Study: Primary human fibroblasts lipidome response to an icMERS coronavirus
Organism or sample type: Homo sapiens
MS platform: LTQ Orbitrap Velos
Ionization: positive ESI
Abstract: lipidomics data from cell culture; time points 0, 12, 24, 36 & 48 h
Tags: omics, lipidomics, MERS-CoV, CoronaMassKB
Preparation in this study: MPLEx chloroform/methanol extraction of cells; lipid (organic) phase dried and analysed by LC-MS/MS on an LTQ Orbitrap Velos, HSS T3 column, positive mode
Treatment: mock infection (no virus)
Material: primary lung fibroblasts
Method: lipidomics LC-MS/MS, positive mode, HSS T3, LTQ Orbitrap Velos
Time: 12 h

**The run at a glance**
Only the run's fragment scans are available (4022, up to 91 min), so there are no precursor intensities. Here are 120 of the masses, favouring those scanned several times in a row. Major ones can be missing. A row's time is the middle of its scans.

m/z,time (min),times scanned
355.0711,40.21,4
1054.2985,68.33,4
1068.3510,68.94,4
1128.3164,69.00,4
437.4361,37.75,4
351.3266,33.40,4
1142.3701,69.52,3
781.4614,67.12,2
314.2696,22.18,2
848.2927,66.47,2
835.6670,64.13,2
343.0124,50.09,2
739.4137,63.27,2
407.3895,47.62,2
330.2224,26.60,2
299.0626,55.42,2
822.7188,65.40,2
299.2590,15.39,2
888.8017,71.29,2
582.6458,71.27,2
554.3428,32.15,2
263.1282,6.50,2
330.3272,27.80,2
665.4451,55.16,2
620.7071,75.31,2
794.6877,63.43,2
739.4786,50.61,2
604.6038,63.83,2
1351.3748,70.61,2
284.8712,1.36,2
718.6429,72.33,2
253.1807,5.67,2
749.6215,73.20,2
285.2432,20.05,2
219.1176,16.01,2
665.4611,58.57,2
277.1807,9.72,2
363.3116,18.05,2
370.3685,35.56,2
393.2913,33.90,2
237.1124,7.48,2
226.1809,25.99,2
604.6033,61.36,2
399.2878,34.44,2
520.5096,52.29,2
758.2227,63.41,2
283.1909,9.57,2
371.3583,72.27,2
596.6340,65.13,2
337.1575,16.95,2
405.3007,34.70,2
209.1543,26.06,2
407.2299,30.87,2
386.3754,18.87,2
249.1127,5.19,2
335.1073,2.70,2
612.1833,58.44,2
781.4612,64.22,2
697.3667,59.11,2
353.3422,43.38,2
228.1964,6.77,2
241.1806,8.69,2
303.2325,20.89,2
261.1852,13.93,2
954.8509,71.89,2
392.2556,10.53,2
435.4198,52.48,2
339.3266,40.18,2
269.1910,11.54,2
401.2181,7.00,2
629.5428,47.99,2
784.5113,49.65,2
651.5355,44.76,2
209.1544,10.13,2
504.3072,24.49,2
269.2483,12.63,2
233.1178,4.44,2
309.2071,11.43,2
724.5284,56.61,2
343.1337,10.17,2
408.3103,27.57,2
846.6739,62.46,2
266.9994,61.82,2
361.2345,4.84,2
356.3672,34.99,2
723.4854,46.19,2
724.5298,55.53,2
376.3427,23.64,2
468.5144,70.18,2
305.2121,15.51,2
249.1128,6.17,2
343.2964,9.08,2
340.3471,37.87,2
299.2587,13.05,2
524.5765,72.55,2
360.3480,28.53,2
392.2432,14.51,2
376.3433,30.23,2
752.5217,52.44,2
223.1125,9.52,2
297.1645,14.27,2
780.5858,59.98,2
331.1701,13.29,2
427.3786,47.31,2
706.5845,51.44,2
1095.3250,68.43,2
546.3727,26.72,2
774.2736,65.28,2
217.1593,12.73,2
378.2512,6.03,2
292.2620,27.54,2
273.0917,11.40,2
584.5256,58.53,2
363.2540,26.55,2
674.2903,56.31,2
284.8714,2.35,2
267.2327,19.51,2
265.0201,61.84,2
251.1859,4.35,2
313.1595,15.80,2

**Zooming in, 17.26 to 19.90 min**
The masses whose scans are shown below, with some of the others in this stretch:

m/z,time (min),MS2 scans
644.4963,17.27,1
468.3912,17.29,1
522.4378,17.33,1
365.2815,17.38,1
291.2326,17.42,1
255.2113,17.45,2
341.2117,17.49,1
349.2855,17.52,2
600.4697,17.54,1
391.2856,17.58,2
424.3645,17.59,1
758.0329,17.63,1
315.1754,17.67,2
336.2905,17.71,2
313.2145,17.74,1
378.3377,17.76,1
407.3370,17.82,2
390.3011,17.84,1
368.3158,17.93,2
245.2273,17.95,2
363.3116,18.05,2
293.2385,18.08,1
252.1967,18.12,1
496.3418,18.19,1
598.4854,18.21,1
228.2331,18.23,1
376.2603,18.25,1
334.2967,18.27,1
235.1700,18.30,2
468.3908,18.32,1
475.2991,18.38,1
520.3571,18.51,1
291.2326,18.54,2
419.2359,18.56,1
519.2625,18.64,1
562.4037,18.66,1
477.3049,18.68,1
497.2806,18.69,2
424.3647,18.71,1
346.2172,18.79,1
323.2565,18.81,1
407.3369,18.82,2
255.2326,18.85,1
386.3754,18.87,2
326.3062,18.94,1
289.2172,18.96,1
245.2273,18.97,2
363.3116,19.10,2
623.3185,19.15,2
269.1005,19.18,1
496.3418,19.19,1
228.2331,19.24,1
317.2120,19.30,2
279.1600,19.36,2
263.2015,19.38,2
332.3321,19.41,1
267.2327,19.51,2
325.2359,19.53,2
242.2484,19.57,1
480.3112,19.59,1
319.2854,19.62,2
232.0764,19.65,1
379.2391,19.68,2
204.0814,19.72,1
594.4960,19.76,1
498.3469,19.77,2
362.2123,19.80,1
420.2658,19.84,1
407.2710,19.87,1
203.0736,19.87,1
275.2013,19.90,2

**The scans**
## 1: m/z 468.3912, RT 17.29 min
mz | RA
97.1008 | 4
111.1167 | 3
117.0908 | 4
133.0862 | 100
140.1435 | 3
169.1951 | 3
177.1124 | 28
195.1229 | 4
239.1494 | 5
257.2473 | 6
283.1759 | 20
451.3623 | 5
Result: C24H54NO7+; most likely C24H50O7 as [M+NH4]+. No structure assigned.
Assigned peaks:
97.1008 = C7H13+
239.1494 = C10H23O6+
257.2473 = C16H33O2+
283.1759 = C12H27O7+
451.3623 = C24H51O7+ (loss of NH3)

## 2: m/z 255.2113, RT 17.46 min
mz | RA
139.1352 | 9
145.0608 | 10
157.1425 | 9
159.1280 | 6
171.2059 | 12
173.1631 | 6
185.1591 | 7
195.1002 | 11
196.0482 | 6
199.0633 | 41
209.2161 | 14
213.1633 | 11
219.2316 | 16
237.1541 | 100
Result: The ion is C19H27+. A better scan would help confirm this. Some main peaks are unassigned, so the spectrum may be mixed.

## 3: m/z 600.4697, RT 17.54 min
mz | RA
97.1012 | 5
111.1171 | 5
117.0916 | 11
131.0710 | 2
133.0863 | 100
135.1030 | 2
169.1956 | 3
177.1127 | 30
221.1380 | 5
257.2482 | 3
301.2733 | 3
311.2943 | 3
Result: [M+NH4]+ of C30H62O10: Polidocanol, CCCCCCCCCCCCOCCOCCOCCOCCOCCOCCOCCOCCOCCO, or an isomer much like it. Class: Organooxygen compounds.
Assigned peaks:
97.1012 = C7H13+
111.1171 = C8H15+
117.0916 = C6H13O2+
133.0863 = C6H13O3+
177.1127 = C8H17O4+
221.1380 = C10H21O5+

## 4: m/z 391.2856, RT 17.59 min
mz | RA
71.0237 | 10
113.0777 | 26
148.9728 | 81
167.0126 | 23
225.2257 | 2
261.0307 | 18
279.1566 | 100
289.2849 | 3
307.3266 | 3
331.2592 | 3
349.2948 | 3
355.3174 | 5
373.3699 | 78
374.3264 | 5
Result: Ion formula probably C24H39O4+. Some main peaks are unassigned, so the spectrum may be mixed.

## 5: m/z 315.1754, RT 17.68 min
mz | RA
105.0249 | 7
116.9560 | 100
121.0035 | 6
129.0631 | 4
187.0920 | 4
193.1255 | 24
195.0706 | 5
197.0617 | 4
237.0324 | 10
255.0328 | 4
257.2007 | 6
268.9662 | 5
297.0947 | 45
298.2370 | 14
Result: Ion formula probably C23H23O+. A better scan would help confirm this. Some main peaks are unassigned, so the spectrum may be mixed.

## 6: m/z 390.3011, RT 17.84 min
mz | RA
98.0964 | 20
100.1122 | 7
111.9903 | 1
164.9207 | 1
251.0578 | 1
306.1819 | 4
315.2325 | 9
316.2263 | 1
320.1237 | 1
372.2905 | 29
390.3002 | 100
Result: C24H40NO3+; most likely C24H39NO3 as [M+H]+. No structure assigned.
Assigned peaks:
98.0964 = C6H12N+
100.1122 = C6H14N+
315.2325 = C21H31O2+ (loss of C3H9NO)
372.2905 = C24H38NO2+ (loss of H2O)
390.3002 = C24H40NO3+ precursor

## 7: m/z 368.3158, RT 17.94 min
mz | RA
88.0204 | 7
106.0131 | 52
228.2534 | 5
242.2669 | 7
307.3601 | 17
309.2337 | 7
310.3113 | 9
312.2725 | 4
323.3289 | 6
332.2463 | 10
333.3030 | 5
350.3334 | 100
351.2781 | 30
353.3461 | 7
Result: The ion is C22H42NO3+. A better scan would help confirm this. Some main peaks are unassigned, so the spectrum may be mixed.

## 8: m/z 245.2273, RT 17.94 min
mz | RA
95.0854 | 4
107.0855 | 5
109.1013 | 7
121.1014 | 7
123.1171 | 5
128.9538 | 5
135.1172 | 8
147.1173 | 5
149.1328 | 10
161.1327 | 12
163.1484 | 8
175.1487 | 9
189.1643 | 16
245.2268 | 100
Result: The ion is C18H29+.
Ranked candidates for C18H30O [M+H-H2O]+:
octadeca-7,9,12,15-tetraen-6-ol, CCC=CCC=CCC=CC=CC(O)CCCCC 0.44
octadeca-3,6,10,12-tetraen-9-ol, CCC=CCC=CCC(O)C=CC=CCCCCC 0.06
octadeca-4,6,9,12-tetraen-3-ol, CCCCCC=CCC=CCC=CC=CC(O)CC 0.04
not listed 0.46
Assigned peaks:
95.0854 = C7H11+
107.0855 = C8H11+
109.1013 = C8H13+
121.1014 = C9H13+
123.1171 = C9H15+
135.1172 = C10H15+
147.1173 = C11H15+ (loss of C7H14)
149.1328 = C11H17+ (loss of C7H12)
161.1327 = C12H17+ (loss of C6H12)
163.1484 = C12H19+ (loss of C6H10)
175.1487 = C13H19+ (loss of C5H10)
189.1643 = C14H21+ (loss of C4H8)
245.2268 = C18H29+ precursor

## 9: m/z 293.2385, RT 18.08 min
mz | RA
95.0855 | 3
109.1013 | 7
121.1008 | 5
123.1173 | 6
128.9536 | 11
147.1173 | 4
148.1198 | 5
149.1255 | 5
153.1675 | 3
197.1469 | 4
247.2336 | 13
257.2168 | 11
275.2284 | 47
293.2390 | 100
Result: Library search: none. No confident formula. Mass differences fit H2O to 275.2284, 2 H2O to 257.2168, CH2O2 to 247.2336.

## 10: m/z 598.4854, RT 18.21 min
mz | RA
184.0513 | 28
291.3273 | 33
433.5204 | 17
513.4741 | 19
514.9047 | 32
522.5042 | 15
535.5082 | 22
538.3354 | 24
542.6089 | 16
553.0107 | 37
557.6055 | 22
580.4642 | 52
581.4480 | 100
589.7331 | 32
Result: Ion formula probably C38H64NO4+. Some main peaks are unassigned, so the spectrum may be mixed.

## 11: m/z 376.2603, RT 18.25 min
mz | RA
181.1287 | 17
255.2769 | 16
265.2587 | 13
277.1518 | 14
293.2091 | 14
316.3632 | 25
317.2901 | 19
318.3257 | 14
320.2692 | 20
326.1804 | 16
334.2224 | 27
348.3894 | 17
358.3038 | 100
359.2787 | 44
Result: Ion formula probably C21H34N3O3+. A better scan would help confirm this. Some main peaks are unassigned, so the spectrum may be mixed.

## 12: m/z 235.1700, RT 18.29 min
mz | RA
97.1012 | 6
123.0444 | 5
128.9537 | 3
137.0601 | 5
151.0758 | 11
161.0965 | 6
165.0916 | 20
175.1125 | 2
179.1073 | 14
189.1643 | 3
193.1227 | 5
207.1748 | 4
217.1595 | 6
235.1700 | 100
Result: C15H23O2+; most likely C15H22O2 as [M+H]+. No structure assigned.
Assigned peaks:
97.1012 = C7H13+
123.0444 = C7H7O2+
137.0601 = C8H9O2+ (loss of C7H14)
151.0758 = C9H11O2+ (loss of C6H12)
161.0965 = C11H13O+ (loss of C4H10O)
165.0916 = C10H13O2+ (loss of C5H10)
175.1125 = C12H15O+ (loss of C3H8O)
179.1073 = C11H15O2+ (loss of C4H8)
189.1643 = C14H21+ (loss of CH2O2)
193.1227 = C12H17O2+ (loss of C3H6)
207.1748 = C14H23O+ (loss of CO)
217.1595 = C15H21O+ (loss of H2O)
235.1700 = C15H23O2+ precursor

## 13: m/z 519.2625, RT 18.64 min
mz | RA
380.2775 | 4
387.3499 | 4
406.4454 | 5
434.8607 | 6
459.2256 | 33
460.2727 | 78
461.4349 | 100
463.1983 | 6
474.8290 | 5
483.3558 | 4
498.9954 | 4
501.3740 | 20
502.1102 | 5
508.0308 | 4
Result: Ion formula probably C24H40N4NaO5S+. This ion alone may not settle the call.

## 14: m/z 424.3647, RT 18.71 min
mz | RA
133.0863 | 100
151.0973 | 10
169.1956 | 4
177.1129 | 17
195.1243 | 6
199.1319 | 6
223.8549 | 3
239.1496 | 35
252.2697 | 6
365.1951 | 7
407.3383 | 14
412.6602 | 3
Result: [M+NH4]+ of C22H46O6: Laureth-5, CCCCCCCCCCCCOCCOCCOCCOCCOCCO, or an isomer much like it.
Ranked candidates for C22H46O6 [M+NH4]+:
Laureth-5, CCCCCCCCCCCCOCCOCCOCCOCCOCCO 0.43
not listed 0.57
Assigned peaks:
151.0973 = C6H15O4+
169.1956 = C12H25+
239.1496 = C10H23O6+
407.3383 = C22H47O6+ (loss of NH3)

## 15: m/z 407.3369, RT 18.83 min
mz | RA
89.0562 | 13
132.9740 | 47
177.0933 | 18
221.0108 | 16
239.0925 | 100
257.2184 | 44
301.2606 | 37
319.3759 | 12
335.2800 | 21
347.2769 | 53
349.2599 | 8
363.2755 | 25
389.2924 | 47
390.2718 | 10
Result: The ion is C22H47O6+. A better scan would help confirm this. Some main peaks are unassigned, so the spectrum may be mixed.

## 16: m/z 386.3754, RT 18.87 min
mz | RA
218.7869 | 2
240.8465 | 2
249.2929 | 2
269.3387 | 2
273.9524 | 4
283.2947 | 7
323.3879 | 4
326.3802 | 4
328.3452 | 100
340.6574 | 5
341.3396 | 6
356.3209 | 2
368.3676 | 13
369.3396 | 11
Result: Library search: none. Tentative formulas, best first: C22H48N3O2+ 0.35.

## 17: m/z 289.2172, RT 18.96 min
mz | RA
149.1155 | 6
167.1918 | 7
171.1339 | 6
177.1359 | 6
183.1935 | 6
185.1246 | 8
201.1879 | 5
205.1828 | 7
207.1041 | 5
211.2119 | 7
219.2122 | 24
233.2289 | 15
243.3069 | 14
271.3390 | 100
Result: Ion formula probably C19H29O2+. A better scan would help confirm this. Some main peaks are unassigned, so the spectrum may be mixed.

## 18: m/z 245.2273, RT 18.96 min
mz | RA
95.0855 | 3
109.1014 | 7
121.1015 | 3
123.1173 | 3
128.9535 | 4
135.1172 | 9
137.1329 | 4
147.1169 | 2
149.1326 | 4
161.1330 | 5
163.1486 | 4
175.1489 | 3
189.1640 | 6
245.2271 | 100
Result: The ion is C18H29+.
Assigned peaks:
95.0855 = C7H11+
109.1014 = C8H13+
121.1015 = C9H13+
123.1173 = C9H15+
135.1172 = C10H15+
137.1329 = C10H17+
147.1169 = C11H15+ (loss of C7H14)
149.1326 = C11H17+ (loss of C7H12)
161.1330 = C12H17+ (loss of C6H12)
163.1486 = C12H19+ (loss of C6H10)
175.1489 = C13H19+ (loss of C5H10)
189.1640 = C14H21+ (loss of C4H8)
245.2271 = C18H29+ precursor

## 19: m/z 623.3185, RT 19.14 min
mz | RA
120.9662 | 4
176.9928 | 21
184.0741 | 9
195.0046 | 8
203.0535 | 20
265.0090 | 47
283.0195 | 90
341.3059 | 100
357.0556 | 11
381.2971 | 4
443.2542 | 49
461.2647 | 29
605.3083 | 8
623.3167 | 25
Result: A weak lead: LPI 18:0, C27H53O12P, [M+Na]+.
Assigned peaks:
176.9928 = C3H7NaO5P+
203.0535 = C6H12NaO6+
265.0090 = C6H11NaO8P+
283.0195 = C6H13NaO9P+
341.3059 = C21H41O3+
357.0556 = C9H19NaO11P+
443.2542 = C21H41NaO6P+
461.2647 = C21H43NaO7P+
605.3083 = C27H51NaO11P+ (loss of H2O)
623.3167 = C27H53NaO12P+ precursor

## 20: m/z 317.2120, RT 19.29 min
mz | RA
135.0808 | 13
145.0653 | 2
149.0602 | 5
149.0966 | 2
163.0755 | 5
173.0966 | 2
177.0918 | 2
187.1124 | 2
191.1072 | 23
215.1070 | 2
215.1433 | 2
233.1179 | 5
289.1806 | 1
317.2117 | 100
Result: The ion is C20H29O3+.
Assigned peaks:
135.0808 = C9H11O+
145.0653 = C10H9O+
149.0602 = C9H9O2+
149.0966 = C10H13O+
163.0755 = C10H11O2+
173.0966 = C12H13O+
177.0918 = C11H13O2+
187.1124 = C13H15O+
191.1072 = C12H15O2+
215.1070 = C14H15O2+
215.1433 = C15H19O+
233.1179 = C14H17O3+ (loss of C6H12)
289.1806 = C18H25O3+ (loss of C2H4)
317.2117 = C20H29O3+ precursor

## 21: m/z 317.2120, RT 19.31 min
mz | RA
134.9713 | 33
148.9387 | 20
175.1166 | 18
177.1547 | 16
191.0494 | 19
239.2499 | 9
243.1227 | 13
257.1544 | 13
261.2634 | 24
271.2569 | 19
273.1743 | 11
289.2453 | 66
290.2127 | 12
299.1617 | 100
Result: The ion is C20H29O3+. A better scan would help confirm this. Some main peaks are unassigned, so the spectrum may be mixed.

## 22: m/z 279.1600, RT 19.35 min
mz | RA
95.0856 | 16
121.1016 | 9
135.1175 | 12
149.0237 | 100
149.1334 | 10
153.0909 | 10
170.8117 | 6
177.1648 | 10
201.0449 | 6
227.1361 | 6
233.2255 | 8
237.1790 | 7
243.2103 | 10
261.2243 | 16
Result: C16H23O4+; most likely C16H22O4 as [M+H]+. No structure assigned.
Ranked candidates for C16H22O4 [M+H]+:
Dibutyl phthalate, CCCCOC(=O)c1ccccc1C(=O)OCCCC 0.13
not listed 0.87
Assigned peaks:
95.0856 = C7H11+
121.1016 = C9H13+
135.1175 = C10H15+
149.0237 = C8H5O3+
149.1334 = C11H17+
153.0909 = C9H13O2+
177.1648 = C13H21+

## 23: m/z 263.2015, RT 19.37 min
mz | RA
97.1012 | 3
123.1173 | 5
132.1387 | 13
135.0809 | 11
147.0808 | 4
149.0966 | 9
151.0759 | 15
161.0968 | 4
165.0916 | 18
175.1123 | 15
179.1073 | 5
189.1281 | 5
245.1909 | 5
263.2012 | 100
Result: The ion is C17H27O2+.
Assigned peaks:
97.1012 = C7H13+
123.1173 = C9H15+
135.0809 = C9H11O+
147.0808 = C10H11O+
149.0966 = C10H13O+
151.0759 = C9H11O2+
161.0968 = C11H13O+
165.0916 = C10H13O2+ (loss of C7H14)
175.1123 = C12H15O+ (loss of C5H12O)
179.1073 = C11H15O2+ (loss of C6H12)
189.1281 = C13H17O+ (loss of C4H10O)
245.1909 = C17H25O+ (loss of H2O)
263.2012 = C17H27O2+ precursor

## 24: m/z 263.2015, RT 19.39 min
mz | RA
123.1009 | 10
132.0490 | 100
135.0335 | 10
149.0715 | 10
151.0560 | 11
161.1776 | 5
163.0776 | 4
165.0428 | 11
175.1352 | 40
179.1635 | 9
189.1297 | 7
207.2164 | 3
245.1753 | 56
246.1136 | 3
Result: The ion is C17H27O2+. A better scan would help confirm this. Some main peaks are unassigned, so the spectrum may be mixed.

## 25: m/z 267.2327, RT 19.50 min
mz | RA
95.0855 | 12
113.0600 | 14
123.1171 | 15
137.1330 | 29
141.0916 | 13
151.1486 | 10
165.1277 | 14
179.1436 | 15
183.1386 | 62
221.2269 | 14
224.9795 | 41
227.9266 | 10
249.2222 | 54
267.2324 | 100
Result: C17H31O2+; most likely C17H30O2 as [M+H]+. No structure assigned.
Ranked candidates for C17H30O2 [M+H]+:
4-dodecyl-2-methyl-2H-furan-5-one, CCCCCCCCCCCCC1=CC(C)OC1=O 0.22
Capensifuranone, CCCC(C)CC(C)CC(C)C1OC(=O)C(C)=C1C 0.07
2-heptyl-4-hexyl-2H-furan-5-one, CCCCCCCC1C=C(CCCCCC)C(=O)O1 0.06
not listed 0.65
Assigned peaks:
95.0855 = C7H11+
113.0600 = C6H9O2+
123.1171 = C9H15+
137.1330 = C10H17+
141.0916 = C8H13O2+
151.1486 = C11H19+
165.1277 = C11H17O+
179.1436 = C12H19O+ (loss of C5H12O)
183.1386 = C11H19O2+ (loss of C6H12)
221.2269 = C16H29+ (loss of CH2O2)
249.2222 = C17H29O+ (loss of H2O)
267.2324 = C17H31O2+ precursor

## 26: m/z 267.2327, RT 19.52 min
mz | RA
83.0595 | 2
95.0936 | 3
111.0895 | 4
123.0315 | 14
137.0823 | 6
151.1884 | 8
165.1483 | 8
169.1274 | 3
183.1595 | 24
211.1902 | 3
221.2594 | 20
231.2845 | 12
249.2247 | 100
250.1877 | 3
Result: The ion is C17H31O2+. A better scan would help confirm this.

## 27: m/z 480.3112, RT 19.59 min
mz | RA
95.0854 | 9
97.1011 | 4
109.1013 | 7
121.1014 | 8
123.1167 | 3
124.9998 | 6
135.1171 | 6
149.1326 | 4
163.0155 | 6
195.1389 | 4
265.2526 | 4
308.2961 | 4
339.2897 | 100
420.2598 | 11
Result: Level 3: LPE 18:1 | C23H46NO7P | [M+H]+. Double-bond position and branching are not determined.
Assigned peaks:
95.0854 = C7H11+
109.1013 = C8H13+
121.1014 = C9H13+
135.1171 = C10H15+
149.1326 = C11H17+
163.0155 = C5H8O4P+
308.2961 = C20H38NO+
339.2897 = C21H39O3+

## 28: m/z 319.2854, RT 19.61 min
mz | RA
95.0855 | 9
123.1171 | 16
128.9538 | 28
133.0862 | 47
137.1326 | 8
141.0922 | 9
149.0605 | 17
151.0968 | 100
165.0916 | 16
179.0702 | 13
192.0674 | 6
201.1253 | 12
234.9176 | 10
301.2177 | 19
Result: C18H39O4+; most likely C18H38O4 as [M+H]+. No structure assigned.
Assigned peaks:
95.0855 = C7H11+
123.1171 = C9H15+
137.1326 = C10H17+
141.0922 = C8H13O2+
151.0968 = C6H15O4+

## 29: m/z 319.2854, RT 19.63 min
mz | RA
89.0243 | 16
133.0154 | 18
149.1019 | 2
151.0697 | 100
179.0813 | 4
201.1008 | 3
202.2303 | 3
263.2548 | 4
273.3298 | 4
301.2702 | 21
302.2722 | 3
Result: Ion formula probably C18H39O4+. A better scan would help confirm this. Some main peaks are unassigned, so the spectrum may be mixed.

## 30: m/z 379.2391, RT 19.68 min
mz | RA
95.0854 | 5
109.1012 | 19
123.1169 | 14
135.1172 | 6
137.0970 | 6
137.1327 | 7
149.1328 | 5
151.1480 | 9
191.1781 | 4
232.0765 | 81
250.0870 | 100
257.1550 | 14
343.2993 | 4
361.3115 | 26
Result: Likely Octocrylene, CCCCC(CC)COC(=O)C(C#N)=C(c1ccccc1)c1ccccc1 (C24H27NO2, [M+NH4]+).
Ranked candidates for C24H27NO2 [M+NH4]+:
Octocrylene, CCCCC(CC)COC(=O)C(C#N)=C(c1ccccc1)c1ccccc1 0.72
octan-2-yl 2-cyano-3,3-diphenylprop-2-enoate, CCCCCCC(C)OC(=O)C(C#N)=C(c1ccccc1)c1ccccc1 0.14
octyl 2-cyano-3,3-diphenylprop-2-enoate, CCCCCCCCOC(=O)C(C#N)=C(c1ccccc1)c1ccccc1 0.03
not listed 0.11
Assigned peaks:
95.0854 = C7H11+
109.1012 = C8H13+
123.1169 = C9H15+
135.1172 = C10H15+
137.0970 = C9H13O+
137.1327 = C10H17+
149.1328 = C11H17+
151.1480 = C11H19+
250.0870 = C16H12NO2+
257.1550 = C17H21O2+

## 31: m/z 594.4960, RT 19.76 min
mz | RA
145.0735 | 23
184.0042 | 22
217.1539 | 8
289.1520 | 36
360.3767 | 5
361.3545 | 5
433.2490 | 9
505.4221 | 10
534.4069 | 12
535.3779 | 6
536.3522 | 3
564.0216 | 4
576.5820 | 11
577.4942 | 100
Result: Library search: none. Tentative formulas, best first: C32H68NO8+ 0.11.

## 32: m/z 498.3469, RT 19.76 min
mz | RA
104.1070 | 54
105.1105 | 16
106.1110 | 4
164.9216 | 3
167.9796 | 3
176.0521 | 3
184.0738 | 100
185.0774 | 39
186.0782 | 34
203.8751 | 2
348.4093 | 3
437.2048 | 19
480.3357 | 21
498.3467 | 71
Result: Ion formula probably C24H51NO7P+. What was isolated is the M+2 isotope of that ion.

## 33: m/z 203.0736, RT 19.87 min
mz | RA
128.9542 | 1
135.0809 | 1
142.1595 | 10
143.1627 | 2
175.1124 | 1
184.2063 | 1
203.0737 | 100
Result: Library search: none. No confident formula.

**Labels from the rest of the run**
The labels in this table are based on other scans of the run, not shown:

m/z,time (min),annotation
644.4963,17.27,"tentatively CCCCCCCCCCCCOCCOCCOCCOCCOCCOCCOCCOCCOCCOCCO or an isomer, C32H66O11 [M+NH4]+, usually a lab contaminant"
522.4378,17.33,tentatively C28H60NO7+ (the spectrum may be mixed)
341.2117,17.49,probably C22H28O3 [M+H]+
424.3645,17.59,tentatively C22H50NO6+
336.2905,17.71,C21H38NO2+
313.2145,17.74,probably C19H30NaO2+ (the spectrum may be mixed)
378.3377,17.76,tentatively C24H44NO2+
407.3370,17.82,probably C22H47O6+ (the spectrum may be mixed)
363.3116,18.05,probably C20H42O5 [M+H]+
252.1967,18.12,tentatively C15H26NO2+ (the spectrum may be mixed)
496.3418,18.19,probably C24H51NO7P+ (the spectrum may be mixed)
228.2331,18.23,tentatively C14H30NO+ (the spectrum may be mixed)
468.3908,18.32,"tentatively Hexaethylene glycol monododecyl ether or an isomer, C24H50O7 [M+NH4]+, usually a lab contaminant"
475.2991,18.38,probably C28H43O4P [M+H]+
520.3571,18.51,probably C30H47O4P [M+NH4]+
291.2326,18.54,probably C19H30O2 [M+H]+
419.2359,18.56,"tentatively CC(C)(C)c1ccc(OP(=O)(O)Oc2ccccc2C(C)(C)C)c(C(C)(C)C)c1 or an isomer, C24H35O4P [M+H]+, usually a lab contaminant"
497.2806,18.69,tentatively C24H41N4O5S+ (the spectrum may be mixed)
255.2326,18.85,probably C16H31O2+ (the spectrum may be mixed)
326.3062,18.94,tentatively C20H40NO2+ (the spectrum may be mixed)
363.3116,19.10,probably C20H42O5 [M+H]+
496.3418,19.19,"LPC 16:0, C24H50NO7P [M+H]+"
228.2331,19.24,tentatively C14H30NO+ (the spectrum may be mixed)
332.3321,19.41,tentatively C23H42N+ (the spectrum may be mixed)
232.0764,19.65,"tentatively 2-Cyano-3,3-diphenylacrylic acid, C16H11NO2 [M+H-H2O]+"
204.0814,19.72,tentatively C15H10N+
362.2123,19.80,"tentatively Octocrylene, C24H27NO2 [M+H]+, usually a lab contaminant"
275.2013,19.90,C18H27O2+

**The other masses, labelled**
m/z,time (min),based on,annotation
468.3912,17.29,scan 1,probably C24H50O7 [M+NH4]+
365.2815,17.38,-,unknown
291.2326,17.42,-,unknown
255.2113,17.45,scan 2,probably C19H27+ (the spectrum may be mixed)
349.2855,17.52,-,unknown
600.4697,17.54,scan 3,"Polidocanol or an isomer, C30H62O10 [M+NH4]+, usually a lab contaminant"
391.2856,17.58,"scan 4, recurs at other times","tentatively C24H39O4+ (the spectrum may be mixed) (perhaps background, or a peak's tail)"
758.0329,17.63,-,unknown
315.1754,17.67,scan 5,tentatively C23H23O+ (the spectrum may be mixed)
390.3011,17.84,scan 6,probably C24H39NO3 [M+H]+
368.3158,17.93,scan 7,probably C22H42NO3+ (the spectrum may be mixed)
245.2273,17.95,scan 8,C18H29+
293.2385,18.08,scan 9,unknown
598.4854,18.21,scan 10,tentatively C38H64NO4+ (the spectrum may be mixed)
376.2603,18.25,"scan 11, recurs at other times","tentatively C21H34N3O3+ (the spectrum may be mixed) (perhaps background, or a peak's tail)"
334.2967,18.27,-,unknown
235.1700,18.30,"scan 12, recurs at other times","probably C15H22O2 [M+H]+ (perhaps background, or a peak's tail)"
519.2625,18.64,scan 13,tentatively C24H40N4NaO5S+
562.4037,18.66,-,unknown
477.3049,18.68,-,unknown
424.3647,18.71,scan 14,"Laureth-5 or an isomer, C22H46O6 [M+NH4]+, usually a lab contaminant"
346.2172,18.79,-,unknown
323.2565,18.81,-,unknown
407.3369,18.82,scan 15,probably C22H47O6+ (the spectrum may be mixed)
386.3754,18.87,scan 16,unknown
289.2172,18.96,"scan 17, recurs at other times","tentatively C19H29O2+ (the spectrum may be mixed) (perhaps background, or a peak's tail)"
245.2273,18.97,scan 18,C18H29+
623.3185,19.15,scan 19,"tentatively LPI 18:0, C27H53O12P [M+Na]+"
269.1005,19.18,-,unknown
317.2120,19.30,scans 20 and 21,C20H29O3+
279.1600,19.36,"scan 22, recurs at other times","probably C16H22O4 [M+H]+ (perhaps background, or a peak's tail)"
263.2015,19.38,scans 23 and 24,C17H27O2+
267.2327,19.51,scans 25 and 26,probably C17H30O2 [M+H]+
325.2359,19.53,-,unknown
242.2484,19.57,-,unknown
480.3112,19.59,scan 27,"LPE 18:1, C23H46NO7P [M+H]+"
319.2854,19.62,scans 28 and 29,probably C18H38O4 [M+H]+
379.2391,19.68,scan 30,"likely Octocrylene, C24H27NO2 [M+NH4]+, usually a lab contaminant"
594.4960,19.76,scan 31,unknown
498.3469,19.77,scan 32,perhaps an isotope peak of C24H51NO7P+
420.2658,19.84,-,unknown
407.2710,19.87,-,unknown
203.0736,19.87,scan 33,unknown